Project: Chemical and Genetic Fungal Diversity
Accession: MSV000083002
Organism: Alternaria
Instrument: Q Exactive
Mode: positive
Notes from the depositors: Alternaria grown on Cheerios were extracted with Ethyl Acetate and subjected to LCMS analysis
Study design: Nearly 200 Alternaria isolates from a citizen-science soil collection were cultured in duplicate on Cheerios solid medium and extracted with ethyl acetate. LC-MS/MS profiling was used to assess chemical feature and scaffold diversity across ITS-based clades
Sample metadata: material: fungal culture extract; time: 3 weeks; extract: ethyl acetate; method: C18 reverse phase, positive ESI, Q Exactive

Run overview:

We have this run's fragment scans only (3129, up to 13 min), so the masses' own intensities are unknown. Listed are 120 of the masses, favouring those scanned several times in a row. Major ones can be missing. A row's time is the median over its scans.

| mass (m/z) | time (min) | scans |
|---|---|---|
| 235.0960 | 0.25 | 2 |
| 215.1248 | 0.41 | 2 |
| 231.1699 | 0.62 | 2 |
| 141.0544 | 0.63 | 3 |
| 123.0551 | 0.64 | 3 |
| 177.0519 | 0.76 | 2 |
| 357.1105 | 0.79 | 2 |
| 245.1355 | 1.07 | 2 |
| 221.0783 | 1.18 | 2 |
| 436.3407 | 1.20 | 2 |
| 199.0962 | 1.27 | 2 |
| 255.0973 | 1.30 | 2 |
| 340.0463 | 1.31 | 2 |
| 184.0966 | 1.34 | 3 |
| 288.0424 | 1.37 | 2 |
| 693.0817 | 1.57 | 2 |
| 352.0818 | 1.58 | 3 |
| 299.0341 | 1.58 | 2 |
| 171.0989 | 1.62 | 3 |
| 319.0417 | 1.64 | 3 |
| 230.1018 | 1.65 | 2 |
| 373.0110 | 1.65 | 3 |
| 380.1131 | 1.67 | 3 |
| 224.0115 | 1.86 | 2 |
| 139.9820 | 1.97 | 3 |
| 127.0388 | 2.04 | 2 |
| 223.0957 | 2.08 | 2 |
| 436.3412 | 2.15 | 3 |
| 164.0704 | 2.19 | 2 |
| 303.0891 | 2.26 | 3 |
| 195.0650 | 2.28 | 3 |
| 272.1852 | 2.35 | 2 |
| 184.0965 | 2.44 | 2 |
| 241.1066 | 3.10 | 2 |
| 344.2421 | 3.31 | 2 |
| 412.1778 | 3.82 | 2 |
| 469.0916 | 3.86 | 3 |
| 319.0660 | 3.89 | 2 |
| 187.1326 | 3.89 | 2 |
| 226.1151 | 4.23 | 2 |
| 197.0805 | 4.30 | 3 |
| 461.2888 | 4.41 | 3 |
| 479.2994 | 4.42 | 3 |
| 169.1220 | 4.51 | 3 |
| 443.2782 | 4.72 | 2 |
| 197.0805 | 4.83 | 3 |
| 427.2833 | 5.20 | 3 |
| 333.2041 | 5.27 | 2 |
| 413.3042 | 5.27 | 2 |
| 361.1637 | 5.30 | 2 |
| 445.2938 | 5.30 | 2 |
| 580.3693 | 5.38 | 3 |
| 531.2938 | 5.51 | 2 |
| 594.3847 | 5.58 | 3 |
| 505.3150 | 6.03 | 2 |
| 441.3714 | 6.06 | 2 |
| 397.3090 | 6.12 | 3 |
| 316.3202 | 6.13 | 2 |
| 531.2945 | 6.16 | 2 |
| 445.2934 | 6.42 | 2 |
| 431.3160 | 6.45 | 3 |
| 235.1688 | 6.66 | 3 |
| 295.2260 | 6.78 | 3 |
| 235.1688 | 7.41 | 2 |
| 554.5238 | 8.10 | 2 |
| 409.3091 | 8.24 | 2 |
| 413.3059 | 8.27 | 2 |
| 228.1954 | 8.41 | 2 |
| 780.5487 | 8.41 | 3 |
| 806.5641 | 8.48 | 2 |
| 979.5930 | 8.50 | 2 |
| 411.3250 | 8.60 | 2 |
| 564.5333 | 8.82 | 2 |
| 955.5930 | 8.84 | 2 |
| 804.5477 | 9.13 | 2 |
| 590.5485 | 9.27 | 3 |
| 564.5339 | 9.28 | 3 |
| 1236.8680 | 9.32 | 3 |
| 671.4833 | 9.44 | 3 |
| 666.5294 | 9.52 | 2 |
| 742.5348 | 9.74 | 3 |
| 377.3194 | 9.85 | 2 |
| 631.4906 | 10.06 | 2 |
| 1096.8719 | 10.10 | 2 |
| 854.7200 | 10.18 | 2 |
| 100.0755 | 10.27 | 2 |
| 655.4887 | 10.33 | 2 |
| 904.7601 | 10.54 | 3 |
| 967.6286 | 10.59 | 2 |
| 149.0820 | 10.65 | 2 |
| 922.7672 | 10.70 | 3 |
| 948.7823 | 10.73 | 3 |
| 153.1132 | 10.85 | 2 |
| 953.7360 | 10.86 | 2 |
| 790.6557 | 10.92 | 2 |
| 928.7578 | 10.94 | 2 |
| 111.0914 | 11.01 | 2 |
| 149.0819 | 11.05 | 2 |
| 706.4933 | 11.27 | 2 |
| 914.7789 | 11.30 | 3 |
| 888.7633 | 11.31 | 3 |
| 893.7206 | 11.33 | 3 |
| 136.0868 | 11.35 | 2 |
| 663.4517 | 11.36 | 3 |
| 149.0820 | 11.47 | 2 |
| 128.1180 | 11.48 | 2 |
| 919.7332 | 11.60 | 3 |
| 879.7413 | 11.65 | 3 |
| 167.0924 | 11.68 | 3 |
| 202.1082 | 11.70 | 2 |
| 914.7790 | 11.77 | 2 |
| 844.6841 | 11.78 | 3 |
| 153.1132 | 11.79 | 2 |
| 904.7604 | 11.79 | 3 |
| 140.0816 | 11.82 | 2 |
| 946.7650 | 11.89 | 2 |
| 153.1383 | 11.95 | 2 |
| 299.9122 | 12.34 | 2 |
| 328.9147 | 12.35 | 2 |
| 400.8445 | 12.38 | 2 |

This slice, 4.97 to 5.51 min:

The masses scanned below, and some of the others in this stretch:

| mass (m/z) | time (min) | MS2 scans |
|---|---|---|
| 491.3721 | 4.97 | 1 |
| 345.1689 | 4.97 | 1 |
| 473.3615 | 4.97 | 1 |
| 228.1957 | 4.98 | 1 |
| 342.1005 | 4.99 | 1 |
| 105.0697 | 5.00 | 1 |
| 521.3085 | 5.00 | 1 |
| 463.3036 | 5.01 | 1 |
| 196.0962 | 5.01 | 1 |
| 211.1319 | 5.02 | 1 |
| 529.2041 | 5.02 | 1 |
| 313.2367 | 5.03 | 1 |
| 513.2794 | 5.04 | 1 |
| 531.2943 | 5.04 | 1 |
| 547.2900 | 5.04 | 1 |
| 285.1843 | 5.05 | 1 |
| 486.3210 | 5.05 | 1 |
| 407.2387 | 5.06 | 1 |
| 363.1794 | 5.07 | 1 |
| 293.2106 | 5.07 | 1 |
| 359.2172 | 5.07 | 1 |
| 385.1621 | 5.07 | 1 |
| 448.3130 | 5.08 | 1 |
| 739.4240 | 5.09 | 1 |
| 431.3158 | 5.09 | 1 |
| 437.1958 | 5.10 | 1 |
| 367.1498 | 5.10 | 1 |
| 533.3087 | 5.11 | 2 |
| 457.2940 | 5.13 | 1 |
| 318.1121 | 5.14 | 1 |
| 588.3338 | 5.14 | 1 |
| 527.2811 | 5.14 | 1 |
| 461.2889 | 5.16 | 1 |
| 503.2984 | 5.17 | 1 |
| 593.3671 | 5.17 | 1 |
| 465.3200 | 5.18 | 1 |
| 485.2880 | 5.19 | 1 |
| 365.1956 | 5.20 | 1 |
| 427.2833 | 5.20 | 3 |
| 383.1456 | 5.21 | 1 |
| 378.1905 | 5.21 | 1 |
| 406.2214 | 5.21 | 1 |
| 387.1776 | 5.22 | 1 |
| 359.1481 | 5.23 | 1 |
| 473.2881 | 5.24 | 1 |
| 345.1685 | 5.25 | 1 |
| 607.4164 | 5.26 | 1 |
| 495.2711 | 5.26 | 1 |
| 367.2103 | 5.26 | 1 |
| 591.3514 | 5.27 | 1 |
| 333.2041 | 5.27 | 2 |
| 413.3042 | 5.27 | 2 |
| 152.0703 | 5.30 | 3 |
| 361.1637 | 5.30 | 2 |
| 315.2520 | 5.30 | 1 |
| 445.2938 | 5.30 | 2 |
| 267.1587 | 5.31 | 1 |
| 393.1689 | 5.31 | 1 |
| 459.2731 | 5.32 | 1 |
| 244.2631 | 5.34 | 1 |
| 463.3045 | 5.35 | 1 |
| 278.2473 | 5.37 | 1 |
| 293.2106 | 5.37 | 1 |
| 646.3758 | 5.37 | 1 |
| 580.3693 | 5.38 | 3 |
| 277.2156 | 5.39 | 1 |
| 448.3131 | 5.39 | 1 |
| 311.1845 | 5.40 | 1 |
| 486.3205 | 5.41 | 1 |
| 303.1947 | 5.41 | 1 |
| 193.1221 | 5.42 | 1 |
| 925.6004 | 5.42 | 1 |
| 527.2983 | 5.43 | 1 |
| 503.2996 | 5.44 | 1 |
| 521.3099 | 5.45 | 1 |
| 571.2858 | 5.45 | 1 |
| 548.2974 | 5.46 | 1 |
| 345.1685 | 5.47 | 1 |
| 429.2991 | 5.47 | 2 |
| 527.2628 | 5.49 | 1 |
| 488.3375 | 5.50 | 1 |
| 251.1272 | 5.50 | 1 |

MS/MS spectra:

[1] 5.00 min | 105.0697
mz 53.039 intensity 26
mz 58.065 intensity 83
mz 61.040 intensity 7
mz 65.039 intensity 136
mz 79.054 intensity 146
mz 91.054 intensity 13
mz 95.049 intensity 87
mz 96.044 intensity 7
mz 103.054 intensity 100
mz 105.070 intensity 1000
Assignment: The ion is C8H9+. (p = 0.97).
Peaks:
- 105.070: C8H9+ precursor
- 91.054: C7H7+
- 79.054: C6H7+
- 65.039: C5H5+
- 53.039: C4H5+
Structure candidates for C8H10O [M+H-H2O]+, most likely first:
- 2-Phenylethanol, OCCc1ccccc1: 31%
- 1-Phenylethanol, CC(O)c1ccccc1: 7%
- 4-Ethylphenol, CCc1ccc(O)cc1: 6%
- none of these: 56%

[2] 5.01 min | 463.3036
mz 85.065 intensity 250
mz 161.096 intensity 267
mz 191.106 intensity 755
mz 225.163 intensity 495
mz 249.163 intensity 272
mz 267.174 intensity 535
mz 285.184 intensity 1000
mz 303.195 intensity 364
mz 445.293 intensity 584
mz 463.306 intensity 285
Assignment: The ion is C27H43O6+. (p = 1.00). Likely class: Steroids and steroid derivatives.
Peaks:
- 463.306: C27H43O6+ precursor
- 445.293: C27H41O5+
- 303.195: C19H27O3+
- 285.184: C19H25O2+
- 249.163: C19H21+
- 225.163: C17H21+
- 191.106: C12H15O2+
- 161.096: C11H13O+
- 85.065: C5H9O+

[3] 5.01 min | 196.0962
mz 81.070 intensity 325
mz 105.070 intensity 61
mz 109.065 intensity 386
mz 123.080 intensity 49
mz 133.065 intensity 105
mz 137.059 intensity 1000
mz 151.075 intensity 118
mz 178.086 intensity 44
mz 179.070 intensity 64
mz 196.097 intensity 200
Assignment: The ion is C10H14NO3+. (p = 1.00).
Peaks:
- 196.097: C10H14NO3+ precursor
- 179.070: C10H11O3+
- 178.086: C10H12NO2+
- 151.075: C9H11O2+
- 137.059: C8H9O2+
- 133.065: C9H9O+
- 123.080: C8H11O+
- 109.065: C7H9O+
- 105.070: C8H9+
- 81.070: C6H9+

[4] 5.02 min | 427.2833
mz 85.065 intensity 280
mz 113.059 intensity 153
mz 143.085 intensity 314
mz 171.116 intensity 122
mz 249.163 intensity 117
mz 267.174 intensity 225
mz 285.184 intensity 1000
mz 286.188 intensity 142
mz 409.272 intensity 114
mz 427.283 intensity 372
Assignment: The ion is C27H39O4+. (p = 1.00).
Peaks:
- 427.283: C27H39O4+ precursor
- 409.272: C27H37O3+
- 285.184: C19H25O2+
- 267.174: C19H23O+
- 249.163: C19H21+
- 171.116: C13H15+
- 143.085: C11H11+
- 113.059: C6H9O2+
- 85.065: C5H9O+

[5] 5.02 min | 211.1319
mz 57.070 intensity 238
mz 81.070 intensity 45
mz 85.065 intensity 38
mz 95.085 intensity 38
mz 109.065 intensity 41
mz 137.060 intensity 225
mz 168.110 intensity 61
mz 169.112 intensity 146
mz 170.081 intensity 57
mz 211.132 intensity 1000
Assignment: Low-mass fragments fit 137.060 C8H9O2+, 109.065 C7H9O+, 95.085 C7H11+, 85.065 C5H9O+, 81.070 C6H9+, 57.070 C4H9+.

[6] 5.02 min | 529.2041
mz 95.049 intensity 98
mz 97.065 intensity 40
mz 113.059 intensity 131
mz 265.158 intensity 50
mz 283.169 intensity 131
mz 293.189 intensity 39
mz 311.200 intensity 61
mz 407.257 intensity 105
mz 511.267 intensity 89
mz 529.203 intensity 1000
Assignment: Best ion formula, uncertain: C28H33O10+. A better scan would help confirm this. (p = 0.85).
Peaks:
- 529.203: C28H33O10+ precursor
- 311.200: C21H27O2+
- 293.189: C21H25O+
- 283.169: C19H23O2+
- 265.158: C19H21O+
- 113.059: C6H9O2+
- 97.065: C6H9O+
- 95.049: C6H7O+

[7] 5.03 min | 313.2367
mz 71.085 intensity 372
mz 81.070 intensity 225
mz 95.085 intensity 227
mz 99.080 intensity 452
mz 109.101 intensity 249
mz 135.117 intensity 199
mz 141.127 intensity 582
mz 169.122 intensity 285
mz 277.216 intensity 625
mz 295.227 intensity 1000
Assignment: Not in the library, but it fragments like FA 18:2;O offset by +15.9949 = +O. (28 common, 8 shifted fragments) Formula C18H32O4, [M+H]+. Treat the relationship as a lead only.
Peaks:
- 295.227: C18H31O3+
- 277.216: C18H29O2+
- 169.122: C10H17O2+
- 135.117: C10H15+
- 109.101: C8H13+
- 99.080: C6H11O+
- 95.085: C7H11+
- 81.070: C6H9+
- 71.085: C5H11+

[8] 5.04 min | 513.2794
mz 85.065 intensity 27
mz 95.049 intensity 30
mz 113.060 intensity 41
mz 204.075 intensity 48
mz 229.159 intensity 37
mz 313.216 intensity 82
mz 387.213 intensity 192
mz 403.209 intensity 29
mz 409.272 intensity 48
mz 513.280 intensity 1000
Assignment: Ion C28H42NaO7+, likely [M+Na]+ of C28H42O7; structure open. (p = 0.92).
Peaks:
- 513.280: C28H42NaO7+ precursor
- 409.272: C27H37O3+
- 403.209: C21H32NaO6+
- 387.213: C21H32NaO5+
- 313.216: C21H29O2+
- 229.159: C16H21O+
- 204.075: C10H13NaO3+•
- 113.060: C6H9O2+
- 95.049: C6H7O+
- 85.065: C5H9O+

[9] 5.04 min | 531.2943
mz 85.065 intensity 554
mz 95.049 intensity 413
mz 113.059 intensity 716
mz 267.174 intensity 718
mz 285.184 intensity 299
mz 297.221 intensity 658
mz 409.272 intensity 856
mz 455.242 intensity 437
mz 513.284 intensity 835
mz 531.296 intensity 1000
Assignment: The ion is C30H43O8+. (p = 0.98).
Peaks:
- 531.296: C30H43O8+ precursor
- 513.284: C30H41O7+
- 455.242: C27H35O6+
- 409.272: C27H37O3+
- 297.221: C21H29O+
- 285.184: C19H25O2+
- 267.174: C19H23O+
- 113.059: C6H9O2+
- 95.049: C6H7O+
- 85.065: C5H9O+

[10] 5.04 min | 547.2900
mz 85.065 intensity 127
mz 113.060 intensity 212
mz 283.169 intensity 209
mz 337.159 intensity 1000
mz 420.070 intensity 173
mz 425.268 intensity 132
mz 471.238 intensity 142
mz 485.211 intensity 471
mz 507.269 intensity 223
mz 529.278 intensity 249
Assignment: Best ion formula, uncertain: C30H43O9+. A better scan would help confirm this. Some main peaks are unassigned, so the spectrum may be mixed.

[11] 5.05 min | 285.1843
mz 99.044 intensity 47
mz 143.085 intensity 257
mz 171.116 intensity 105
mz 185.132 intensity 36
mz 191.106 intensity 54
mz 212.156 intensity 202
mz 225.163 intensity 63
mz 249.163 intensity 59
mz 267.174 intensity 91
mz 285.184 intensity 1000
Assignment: The ion is C19H25O2+. (p = 0.96).
Peaks:
- 285.184: C19H25O2+ precursor
- 267.174: C19H23O+
- 249.163: C19H21+
- 225.163: C17H21+
- 212.156: C16H20+•
- 191.106: C12H15O2+
- 185.132: C14H17+
- 171.116: C13H15+
- 143.085: C11H11+
- 99.044: C5H7O2+

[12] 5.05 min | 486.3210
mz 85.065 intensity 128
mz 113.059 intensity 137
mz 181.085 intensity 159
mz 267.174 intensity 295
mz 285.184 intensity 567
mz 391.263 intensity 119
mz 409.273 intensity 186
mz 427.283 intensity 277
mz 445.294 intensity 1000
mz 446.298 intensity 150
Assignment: Best ion formula, uncertain: C29H44NO5+. Another ion of the same compound would help confirm this. (p = 0.86).
Peaks:
- 445.294: C27H41O5+
- 427.283: C27H39O4+
- 409.273: C27H37O3+
- 391.263: C27H35O2+
- 285.184: C19H25O2+
- 267.174: C19H23O+
- 181.085: C10H13O3+
- 113.059: C6H9O2+
- 85.065: C5H9O+

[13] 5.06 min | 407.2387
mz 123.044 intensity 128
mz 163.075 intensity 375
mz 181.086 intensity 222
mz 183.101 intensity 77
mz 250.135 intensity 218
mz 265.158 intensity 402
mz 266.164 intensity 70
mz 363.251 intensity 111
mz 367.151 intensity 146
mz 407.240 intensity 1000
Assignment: Best ion formula, uncertain: C21H36NaO6+. A better scan would help confirm this. (p = 0.74).
Peaks:
- 407.240: C21H36NaO6+ precursor
- 363.251: C20H36NaO4+
- 265.158: C19H21O+
- 183.101: C10H15O3+
- 181.086: C10H13O3+
- 163.075: C10H11O2+
- 123.044: C7H7O2+

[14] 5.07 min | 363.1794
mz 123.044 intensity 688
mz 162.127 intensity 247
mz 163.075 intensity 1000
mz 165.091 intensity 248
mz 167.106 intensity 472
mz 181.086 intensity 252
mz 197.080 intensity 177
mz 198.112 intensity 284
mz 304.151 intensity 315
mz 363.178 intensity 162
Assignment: Ion C20H27O6+, likely [M+H]+ of C20H26O6; structure open. (p = 0.82).
Peaks:
- 363.178: C20H27O6+ precursor
- 197.080: C10H13O4+
- 181.086: C10H13O3+
- 167.106: C10H15O2+
- 165.091: C10H13O2+
- 163.075: C10H11O2+
- 123.044: C7H7O2+

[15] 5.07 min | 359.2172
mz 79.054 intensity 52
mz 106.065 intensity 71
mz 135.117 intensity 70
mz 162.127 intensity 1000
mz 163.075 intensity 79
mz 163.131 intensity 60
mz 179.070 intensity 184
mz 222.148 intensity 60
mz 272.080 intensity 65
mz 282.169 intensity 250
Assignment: Best ion formula, uncertain: C17H31N2O6+. A better scan would help confirm this. (p = 0.73).
Peaks:
- 282.169: C15H24NO4+
- 222.148: C13H20NO2+
- 179.070: C10H11O3+
- 163.075: C10H11O2+
- 162.127: C11H16N+
- 135.117: C10H15+
- 106.065: C7H8N+
- 79.054: C6H7+

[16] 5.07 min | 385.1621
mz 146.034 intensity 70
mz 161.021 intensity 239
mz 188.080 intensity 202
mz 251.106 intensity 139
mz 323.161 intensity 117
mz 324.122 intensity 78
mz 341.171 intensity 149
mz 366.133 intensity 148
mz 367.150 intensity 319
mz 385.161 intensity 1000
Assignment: Comes out with scan 14, and together they fit one molecule, C20H26O6, as [M+H]+ there and [M+Na]+ here. So this ion is probably C20H26NaO6+.
Peaks:
- 385.161: C20H26NaO6+ precursor
- 367.150: C20H24NaO5+
- 341.171: C19H26NaO4+
- 323.161: C19H24NaO3+
- 251.106: C17H15O2+
- 188.080: C10H13NaO2+•
- 161.021: C7H6NaO3+
- 146.034: C7H7NaO2+•

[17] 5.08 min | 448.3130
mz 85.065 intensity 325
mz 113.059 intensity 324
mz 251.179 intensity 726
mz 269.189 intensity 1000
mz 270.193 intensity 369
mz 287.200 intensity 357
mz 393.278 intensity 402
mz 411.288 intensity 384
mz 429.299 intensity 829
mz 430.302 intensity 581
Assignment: The ion is C27H43O5+. What was isolated is the M+1 isotope of that ion. (p = 0.98)

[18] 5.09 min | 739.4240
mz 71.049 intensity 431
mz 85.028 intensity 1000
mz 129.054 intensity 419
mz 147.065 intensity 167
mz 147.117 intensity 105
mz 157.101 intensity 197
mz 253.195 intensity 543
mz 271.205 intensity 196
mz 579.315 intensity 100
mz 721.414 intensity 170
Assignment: Tentatively CC1OC(OC2C(OC3CCC4(C)C(=CCC5C4CCC4(C)C5CC5OC6(CCC(CO)CO6)C(C)C54)C3)OC(CO)C(O)C2O)C(O)C(O)C1O or a related isomer (C39H62O13, [M+H]+). (p = 0.52). Likely class: Steroids and steroid derivatives.
Peaks:
- 721.414: C39H61O12+
- 579.315: C31H47O10+
- 271.205: C19H27O+
- 253.195: C19H25+
- 157.101: C12H13+
- 147.117: C11H15+
- 147.065: C6H11O4+
- 129.054: C6H9O3+
- 85.028: C4H5O2+
- 71.049: C4H7O+

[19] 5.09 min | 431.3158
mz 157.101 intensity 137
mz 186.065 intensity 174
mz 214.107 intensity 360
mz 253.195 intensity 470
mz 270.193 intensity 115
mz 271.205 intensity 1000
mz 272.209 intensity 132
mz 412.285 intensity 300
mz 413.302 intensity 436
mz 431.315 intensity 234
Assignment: Ion C27H43O4+, likely [M+H]+ of C27H42O4; structure open. (p = 0.95).
Peaks:
- 431.315: C27H43O4+ precursor
- 271.205: C19H27O+
- 253.195: C19H25+
- 157.101: C12H13+

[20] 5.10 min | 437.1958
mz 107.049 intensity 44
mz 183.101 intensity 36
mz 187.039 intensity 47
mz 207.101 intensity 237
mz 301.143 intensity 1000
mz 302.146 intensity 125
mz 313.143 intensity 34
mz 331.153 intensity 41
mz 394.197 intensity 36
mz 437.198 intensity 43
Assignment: Ion C26H29O6+, likely [M+H]+ of C26H28O6; structure open. (p = 0.85).
Peaks:
- 437.198: C26H29O6+ precursor
- 331.153: C19H23O5+
- 301.143: C18H21O4+
- 207.101: C12H15O3+
- 187.039: C11H7O3+
- 107.049: C7H7O+

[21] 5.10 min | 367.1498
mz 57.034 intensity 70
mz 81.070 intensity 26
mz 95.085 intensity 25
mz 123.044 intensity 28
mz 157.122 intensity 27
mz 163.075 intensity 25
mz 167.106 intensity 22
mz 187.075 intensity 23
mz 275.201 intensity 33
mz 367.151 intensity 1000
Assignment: Ion C20H24NaO5+, likely [M+Na]+ of C20H24O5; structure open. A better scan would help confirm this. (p = 0.83).
Peaks:
- 367.151: C20H24NaO5+ precursor
- 187.075: C12H11O2+
- 167.106: C10H15O2+
- 163.075: C10H11O2+
- 157.122: C9H17O2+
- 123.044: C7H7O2+
- 95.085: C7H11+
- 81.070: C6H9+
- 57.034: C3H5O+

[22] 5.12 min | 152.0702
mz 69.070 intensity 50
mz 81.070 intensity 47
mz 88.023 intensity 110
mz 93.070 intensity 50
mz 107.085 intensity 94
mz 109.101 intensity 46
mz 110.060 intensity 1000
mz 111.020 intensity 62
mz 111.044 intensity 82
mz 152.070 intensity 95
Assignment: Ion C8H10NO2+, likely [M+H]+ of C8H9NO2; structure open. (p = 0.82).
Peaks:
- 152.070: C8H10NO2+ precursor
- 111.044: C6H7O2+
- 110.060: C6H8NO+
- 93.070: C7H9+
- 81.070: C6H9+
- 69.070: C5H9+
Structure candidates for C8H9NO2 [M+H]+, most likely first:
- Acetaminophen, CC(=O)Nc1ccc(O)cc1: 49%
- 3-Acetamidophenol, CC(=O)Nc1cccc(O)c1: 13%
- N-(6-oxocyclohexa-1,4-dien-1-yl)acetamide, CC(=O)NC1=CCC=CC1=O: 3%
- none of these: 35%

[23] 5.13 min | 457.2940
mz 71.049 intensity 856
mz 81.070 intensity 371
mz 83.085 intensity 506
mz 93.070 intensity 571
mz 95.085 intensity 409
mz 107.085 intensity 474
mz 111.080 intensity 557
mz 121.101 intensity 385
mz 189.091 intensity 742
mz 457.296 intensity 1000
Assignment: The ion is C28H41O5+. (p = 1.00).
Peaks:
- 457.296: C28H41O5+ precursor
- 189.091: C12H13O2+
- 111.080: C7H11O+
- 107.085: C8H11+
- 95.085: C7H11+
- 93.070: C7H9+
- 83.085: C6H11+
- 81.070: C6H9+
- 71.049: C4H7O+

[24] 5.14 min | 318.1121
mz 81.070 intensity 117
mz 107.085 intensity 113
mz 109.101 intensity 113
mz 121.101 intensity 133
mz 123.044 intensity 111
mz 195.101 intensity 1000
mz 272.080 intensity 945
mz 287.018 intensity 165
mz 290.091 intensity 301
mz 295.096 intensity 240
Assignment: Low-mass fragments fit 123.044 C7H7O2+, 109.101 C8H13+, 107.085 C8H11+, 81.070 C6H9+.

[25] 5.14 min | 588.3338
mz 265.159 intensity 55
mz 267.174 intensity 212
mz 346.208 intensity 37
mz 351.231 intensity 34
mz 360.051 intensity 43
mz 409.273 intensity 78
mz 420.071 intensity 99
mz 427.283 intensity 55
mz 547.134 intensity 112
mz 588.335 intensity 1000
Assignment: Ion C28H47N5NaO7+, likely [M+Na]+ of C28H47N5O7; structure open. A better scan would help confirm this. (p = 0.81).
Peaks:
- 588.335: C28H47N5NaO7+ precursor
- 351.231: C24H31O2+
- 267.174: C19H23O+
- 265.159: C19H21O+

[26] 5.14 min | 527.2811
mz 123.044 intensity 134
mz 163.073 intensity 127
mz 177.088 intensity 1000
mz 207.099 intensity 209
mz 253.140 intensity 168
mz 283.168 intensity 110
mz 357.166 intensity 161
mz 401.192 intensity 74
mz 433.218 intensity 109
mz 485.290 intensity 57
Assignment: Best ion formula, uncertain: C25H44NaO10+. Another ion of the same compound would help confirm this. (p = 0.68).
Peaks:
- 283.168: C19H23O2+
- 253.140: C12H22NaO4+
- 207.099: C10H16NaO3+
- 177.088: C9H14NaO2+
- 163.073: C8H12NaO2+
- 123.044: C7H7O2+

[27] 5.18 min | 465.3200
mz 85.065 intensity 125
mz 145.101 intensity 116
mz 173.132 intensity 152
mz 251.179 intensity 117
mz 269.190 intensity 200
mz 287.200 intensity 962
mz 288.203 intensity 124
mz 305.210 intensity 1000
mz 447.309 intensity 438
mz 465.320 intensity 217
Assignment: The ion is C27H45O6+. (p = 1.00).
Peaks:
- 465.320: C27H45O6+ precursor
- 447.309: C27H43O5+
- 305.210: C19H29O3+
- 287.200: C19H27O2+
- 251.179: C19H23+
- 173.132: C13H17+
- 145.101: C11H13+
- 85.065: C5H9O+

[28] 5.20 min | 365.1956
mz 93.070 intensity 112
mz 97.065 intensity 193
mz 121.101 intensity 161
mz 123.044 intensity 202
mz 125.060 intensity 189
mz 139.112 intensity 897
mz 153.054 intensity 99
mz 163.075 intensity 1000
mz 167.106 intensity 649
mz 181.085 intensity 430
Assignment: Ion C20H29O6+, likely [M+H]+ of C20H28O6; structure open. (p = 0.94).
Peaks:
- 181.085: C10H13O3+
- 167.106: C10H15O2+
- 163.075: C10H11O2+
- 153.054: C8H9O3+
- 139.112: C9H15O+
- 125.060: C7H9O2+
- 123.044: C7H7O2+
- 97.065: C6H9O+
- 93.070: C7H9+

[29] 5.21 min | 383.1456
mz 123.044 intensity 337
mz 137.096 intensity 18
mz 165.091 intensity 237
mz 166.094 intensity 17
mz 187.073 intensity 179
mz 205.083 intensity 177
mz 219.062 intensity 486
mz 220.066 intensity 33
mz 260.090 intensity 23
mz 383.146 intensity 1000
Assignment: Ion C20H24NaO6+, likely [M+Na]+ of C20H24O6; structure open. (p = 0.95).
Peaks:
- 383.146: C20H24NaO6+ precursor
- 219.062: C10H12NaO4+
- 205.083: C10H14NaO3+
- 187.073: C10H12NaO2+
- 165.091: C10H13O2+
- 123.044: C7H7O2+

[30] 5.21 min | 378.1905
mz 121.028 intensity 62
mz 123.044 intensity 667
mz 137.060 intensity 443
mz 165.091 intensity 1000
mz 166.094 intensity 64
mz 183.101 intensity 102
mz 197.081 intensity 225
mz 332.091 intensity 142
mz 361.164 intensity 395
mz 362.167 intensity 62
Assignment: Appears at about the same time as scan 29, and together they fit one molecule, C20H24O6, as [M+Na]+ there and [M+NH4]+ here. That would make the ion C20H28NO6+.
Peaks:
- 361.164: C20H25O6+
- 197.081: C10H13O4+
- 183.101: C10H15O3+
- 165.091: C10H13O2+
- 137.060: C8H9O2+
- 123.044: C7H7O2+
- 121.028: C7H5O2+

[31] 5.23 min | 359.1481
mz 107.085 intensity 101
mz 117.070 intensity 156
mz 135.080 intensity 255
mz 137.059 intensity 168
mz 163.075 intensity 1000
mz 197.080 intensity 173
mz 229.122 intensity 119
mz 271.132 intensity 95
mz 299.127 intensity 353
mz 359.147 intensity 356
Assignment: The ion is C20H23O6+. (p = 0.99).
Peaks:
- 359.147: C20H23O6+ precursor
- 299.127: C18H19O4+
- 271.132: C17H19O3+
- 229.122: C15H17O2+
- 197.080: C10H13O4+
- 163.075: C10H11O2+
- 137.059: C8H9O2+
- 135.080: C9H11O+
- 117.070: C9H9+
- 107.085: C8H11+

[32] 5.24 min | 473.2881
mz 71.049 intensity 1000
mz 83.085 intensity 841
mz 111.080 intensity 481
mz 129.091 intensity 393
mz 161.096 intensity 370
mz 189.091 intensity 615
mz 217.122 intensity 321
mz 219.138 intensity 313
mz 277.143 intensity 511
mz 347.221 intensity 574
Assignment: The ion is C28H41O6+. (p = 0.95).
Peaks:
- 347.221: C21H31O4+
- 277.143: C16H21O4+
- 219.138: C14H19O2+
- 217.122: C14H17O2+
- 189.091: C12H13O2+
- 161.096: C11H13O+
- 129.091: C7H13O2+
- 111.080: C7H11O+
- 83.085: C6H11+
- 71.049: C4H7O+

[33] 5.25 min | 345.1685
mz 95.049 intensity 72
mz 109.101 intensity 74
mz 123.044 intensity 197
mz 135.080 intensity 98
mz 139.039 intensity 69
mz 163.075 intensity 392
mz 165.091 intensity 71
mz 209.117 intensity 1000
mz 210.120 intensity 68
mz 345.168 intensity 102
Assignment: The ion is C20H25O5+. (p = 1.00).
Peaks:
- 345.168: C20H25O5+ precursor
- 209.117: C12H17O3+
- 165.091: C10H13O2+
- 163.075: C10H11O2+
- 139.039: C7H7O3+
- 135.080: C9H11O+
- 123.044: C7H7O2+
- 109.101: C8H13+
- 95.049: C6H7O+

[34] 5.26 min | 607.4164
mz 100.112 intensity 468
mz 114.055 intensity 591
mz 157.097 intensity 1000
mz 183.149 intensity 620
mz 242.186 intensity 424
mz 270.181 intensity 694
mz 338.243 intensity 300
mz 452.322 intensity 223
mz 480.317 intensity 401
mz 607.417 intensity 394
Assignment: Ion C31H55N6O6+, likely [M+H]+ of C31H54N6O6; structure open. (p = 0.99).
Peaks:
- 607.417: C31H55N6O6+ precursor
- 480.317: C24H42N5O5+
- 452.322: C23H42N5O4+
- 338.243: C18H32N3O3+
- 270.181: C13H24N3O3+
- 242.186: C12H24N3O2+
- 183.149: C10H19N2O+
- 157.097: C7H13N2O2+
- 114.055: C5H8NO2+
- 100.112: C6H14N+

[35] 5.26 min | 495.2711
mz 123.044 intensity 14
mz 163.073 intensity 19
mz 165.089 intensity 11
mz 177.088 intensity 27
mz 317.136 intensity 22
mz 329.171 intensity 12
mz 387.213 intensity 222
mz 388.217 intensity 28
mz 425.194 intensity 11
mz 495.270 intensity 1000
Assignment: Ion C28H40NaO6+, likely [M+Na]+ of C28H40O6; structure open. (p = 0.94).
Peaks:
- 495.270: C28H40NaO6+ precursor
- 425.194: C23H30NaO6+
- 387.213: C21H32NaO5+
- 329.171: C18H26NaO4+
- 317.136: C16H22NaO5+
- 177.088: C9H14NaO2+
- 163.073: C8H12NaO2+
- 123.044: C7H7O2+

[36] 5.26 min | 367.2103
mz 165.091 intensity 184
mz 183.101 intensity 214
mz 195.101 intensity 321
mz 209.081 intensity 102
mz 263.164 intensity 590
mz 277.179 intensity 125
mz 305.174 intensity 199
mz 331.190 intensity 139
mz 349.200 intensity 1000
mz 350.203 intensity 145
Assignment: The ion is C20H31O6+. (p = 0.97).
Peaks:
- 349.200: C20H29O5+
- 331.190: C20H27O4+
- 305.174: C18H25O4+
- 277.179: C17H25O3+
- 263.164: C16H23O3+
- 209.081: C11H13O4+
- 195.101: C11H15O3+
- 183.101: C10H15O3+
- 165.091: C10H13O2+

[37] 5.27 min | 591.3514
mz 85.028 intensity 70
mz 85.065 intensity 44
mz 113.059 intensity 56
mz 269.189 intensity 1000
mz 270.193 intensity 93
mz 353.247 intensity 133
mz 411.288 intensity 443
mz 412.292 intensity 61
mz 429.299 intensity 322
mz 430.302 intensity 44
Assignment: Ion C33H51O9+, likely [M+H]+ of C33H50O9; structure open. (p = 0.97).
Peaks:
- 429.299: C27H41O4+
- 411.288: C27H39O3+
- 353.247: C24H33O2+
- 269.189: C19H25O+
- 113.059: C6H9O2+
- 85.065: C5H9O+
- 85.028: C4H5O2+

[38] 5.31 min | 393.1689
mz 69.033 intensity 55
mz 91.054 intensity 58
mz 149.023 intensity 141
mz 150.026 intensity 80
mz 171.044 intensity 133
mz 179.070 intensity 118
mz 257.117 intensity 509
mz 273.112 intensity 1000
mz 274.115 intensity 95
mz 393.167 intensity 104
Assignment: Best ion formula, uncertain: C24H25O5+. (p = 0.61).
Peaks:
- 393.167: C24H25O5+ precursor
- 273.112: C16H17O4+
- 257.117: C16H17O3+
- 179.070: C10H11O3+
- 171.044: C11H7O2+
- 149.023: C8H5O3+
- 91.054: C7H7+
- 69.033: C4H5O+

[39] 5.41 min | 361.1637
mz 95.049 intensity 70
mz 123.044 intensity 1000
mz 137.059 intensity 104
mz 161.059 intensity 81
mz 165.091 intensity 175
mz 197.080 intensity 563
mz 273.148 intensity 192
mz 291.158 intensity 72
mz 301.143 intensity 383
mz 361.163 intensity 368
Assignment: The ion is C20H25O6+. (p = 1.00).
Peaks:
- 361.163: C20H25O6+ precursor
- 301.143: C18H21O4+
- 291.158: C17H23O4+
- 273.148: C17H21O3+
- 197.080: C10H13O4+
- 165.091: C10H13O2+
- 161.059: C10H9O2+
- 137.059: C8H9O2+
- 123.044: C7H7O2+
- 95.049: C6H7O+

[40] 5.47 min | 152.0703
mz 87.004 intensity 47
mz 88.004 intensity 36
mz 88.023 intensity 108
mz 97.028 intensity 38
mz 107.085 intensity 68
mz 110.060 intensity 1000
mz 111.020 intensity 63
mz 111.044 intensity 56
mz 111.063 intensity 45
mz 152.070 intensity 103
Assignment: Ion C8H10NO2+, likely [M+H]+ of C8H9NO2; structure open. (p = 0.90).
Peaks:
- 152.070: C8H10NO2+ precursor
- 111.044: C6H7O2+
- 110.060: C6H8NO+
Structure candidates for C8H9NO2 [M+H]+, most likely first:
- Acetaminophen, CC(=O)Nc1ccc(O)cc1: 36%
- 3-Acetamidophenol, CC(=O)Nc1cccc(O)c1: 23%
- none of these: 41%

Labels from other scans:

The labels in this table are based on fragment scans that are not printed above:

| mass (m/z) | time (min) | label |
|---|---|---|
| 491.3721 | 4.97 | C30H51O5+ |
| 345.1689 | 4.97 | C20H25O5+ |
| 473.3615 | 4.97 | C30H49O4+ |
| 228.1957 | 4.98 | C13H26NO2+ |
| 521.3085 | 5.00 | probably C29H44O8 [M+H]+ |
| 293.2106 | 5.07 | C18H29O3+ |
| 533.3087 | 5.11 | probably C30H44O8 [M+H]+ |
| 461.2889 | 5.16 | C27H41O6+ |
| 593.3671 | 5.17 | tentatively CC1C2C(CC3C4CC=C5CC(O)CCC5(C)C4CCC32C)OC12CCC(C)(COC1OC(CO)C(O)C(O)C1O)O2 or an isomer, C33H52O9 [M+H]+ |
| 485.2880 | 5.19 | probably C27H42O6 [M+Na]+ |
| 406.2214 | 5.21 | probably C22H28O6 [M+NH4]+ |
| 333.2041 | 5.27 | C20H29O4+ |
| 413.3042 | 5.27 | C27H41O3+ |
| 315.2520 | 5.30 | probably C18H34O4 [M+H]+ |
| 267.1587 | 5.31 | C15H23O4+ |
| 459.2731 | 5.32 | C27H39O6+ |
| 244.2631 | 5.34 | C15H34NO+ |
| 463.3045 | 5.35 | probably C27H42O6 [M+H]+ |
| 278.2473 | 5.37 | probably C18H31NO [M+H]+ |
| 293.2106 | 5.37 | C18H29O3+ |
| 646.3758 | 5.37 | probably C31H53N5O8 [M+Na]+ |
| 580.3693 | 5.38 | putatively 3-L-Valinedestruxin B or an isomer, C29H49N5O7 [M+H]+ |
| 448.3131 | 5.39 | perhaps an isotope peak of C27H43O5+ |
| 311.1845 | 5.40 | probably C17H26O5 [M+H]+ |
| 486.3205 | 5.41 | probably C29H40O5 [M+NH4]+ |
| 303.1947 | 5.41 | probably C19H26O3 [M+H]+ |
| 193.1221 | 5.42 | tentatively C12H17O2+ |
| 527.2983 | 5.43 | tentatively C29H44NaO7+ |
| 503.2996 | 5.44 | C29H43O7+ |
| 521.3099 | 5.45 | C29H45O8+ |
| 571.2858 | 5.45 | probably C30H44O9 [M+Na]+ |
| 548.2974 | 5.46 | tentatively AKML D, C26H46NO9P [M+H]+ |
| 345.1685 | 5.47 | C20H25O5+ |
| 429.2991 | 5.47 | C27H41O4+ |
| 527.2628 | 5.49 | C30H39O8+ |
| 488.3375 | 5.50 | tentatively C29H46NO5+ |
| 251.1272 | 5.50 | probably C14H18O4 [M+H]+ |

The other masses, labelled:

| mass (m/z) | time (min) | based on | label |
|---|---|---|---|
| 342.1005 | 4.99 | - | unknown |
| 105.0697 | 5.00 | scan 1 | C8H9+ |
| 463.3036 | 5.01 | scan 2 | C27H43O6+ |
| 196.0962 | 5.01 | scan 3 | C10H14NO3+ |
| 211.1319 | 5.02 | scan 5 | unknown |
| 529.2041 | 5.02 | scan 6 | tentatively C28H33O10+ |
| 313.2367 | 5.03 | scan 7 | probably C18H32O4 [M+H]+ |
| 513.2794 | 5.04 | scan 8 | probably C28H42O7 [M+Na]+ |
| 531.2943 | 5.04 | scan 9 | C30H43O8+ |
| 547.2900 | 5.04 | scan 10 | tentatively C30H43O9+ (the spectrum may be mixed) |
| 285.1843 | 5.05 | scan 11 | C19H25O2+ |
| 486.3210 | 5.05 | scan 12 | tentatively C29H44NO5+ |
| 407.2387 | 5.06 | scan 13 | tentatively C21H36NaO6+ |
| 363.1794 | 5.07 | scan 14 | probably C20H26O6 [M+H]+ |
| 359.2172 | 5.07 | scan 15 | tentatively C17H31N2O6+ |
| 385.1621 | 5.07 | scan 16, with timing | probably [M+Na]+ of the molecule that gives 363.1794 (C20H26O6) |
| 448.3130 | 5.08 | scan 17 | perhaps an isotope peak of C27H43O5+ |
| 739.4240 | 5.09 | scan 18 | tentatively CC1OC(OC2C(OC3CCC4(C)C(=CCC5C4CCC4(C)C5CC5OC6(CCC(CO)CO6)C(C)C54)C3)OC(CO)C(O)C2O)C(O)C(O)C1O or an isomer, C39H62O13 [M+H]+ |
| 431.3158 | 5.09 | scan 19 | probably C27H42O4 [M+H]+ |
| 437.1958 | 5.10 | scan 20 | probably C26H28O6 [M+H]+ |
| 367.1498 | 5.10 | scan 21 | probably C20H24O5 [M+Na]+ |
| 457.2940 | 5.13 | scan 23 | C28H41O5+ |
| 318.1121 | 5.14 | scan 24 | unknown |
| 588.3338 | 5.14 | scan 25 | probably C28H47N5O7 [M+Na]+ |
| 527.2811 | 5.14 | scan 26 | tentatively C25H44NaO10+ |
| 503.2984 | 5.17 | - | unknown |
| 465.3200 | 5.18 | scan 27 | C27H45O6+ |
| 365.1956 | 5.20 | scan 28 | probably C20H28O6 [M+H]+ |
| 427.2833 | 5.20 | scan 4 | C27H39O4+ |
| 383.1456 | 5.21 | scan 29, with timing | probably [M+Na]+ of the molecule that gives 378.1905 (C20H24O6) |
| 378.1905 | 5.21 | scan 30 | probably C20H24O6 [M+NH4]+ |
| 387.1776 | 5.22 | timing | probably [M+Na]+ of the molecule that gives 365.1956 (C20H28O6) |
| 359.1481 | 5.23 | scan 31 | C20H23O6+ |
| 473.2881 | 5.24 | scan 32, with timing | probably [M+H]+ of the molecule that gives 495.2711 (C28H40O6) |
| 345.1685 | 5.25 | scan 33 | C20H25O5+ |
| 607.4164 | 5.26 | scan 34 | probably C31H54N6O6 [M+H]+ |
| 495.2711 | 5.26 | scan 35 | probably C28H40O6 [M+Na]+ |
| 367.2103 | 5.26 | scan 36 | C20H31O6+ |
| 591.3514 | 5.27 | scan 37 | probably C33H50O9 [M+H]+ |
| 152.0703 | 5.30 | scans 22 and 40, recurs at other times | probably C8H9NO2 [M+H]+ (perhaps background, or a peak's tail) |
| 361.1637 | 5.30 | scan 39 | C20H25O6+ |
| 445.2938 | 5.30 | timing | probably [M+H-H2O]+ of the molecule that gives 463.3045 (C27H42O6) |
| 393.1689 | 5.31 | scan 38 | tentatively C24H25O5+ |
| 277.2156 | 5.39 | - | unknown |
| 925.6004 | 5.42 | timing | probably [2M+H]+ of the molecule that gives 463.3045 (C27H42O6) |

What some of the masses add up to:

- At 5.07 min, 2 masses probably come from one molecule, C20H26O6: 363.1794 [M+H]+ and 385.1621 [M+Na]+.
- At 5.20 min, 2 masses probably come from one molecule, C20H28O6: 365.1956 [M+H]+ and 387.1776 [M+Na]+.
- At 5.21 min, 2 masses probably come from one molecule, C20H24O6: 378.1905 [M+NH4]+ and 383.1456 [M+Na]+.
- At 5.26 min, 2 masses probably come from one molecule, C28H40O6: 495.2711 [M+Na]+ and 473.2881 [M+H]+.
- At 5.35 min, 3 masses probably come from one molecule, C27H42O6: 463.3045 [M+H]+, 445.2938 [M+H-H2O]+ and 925.6004 [2M+H]+.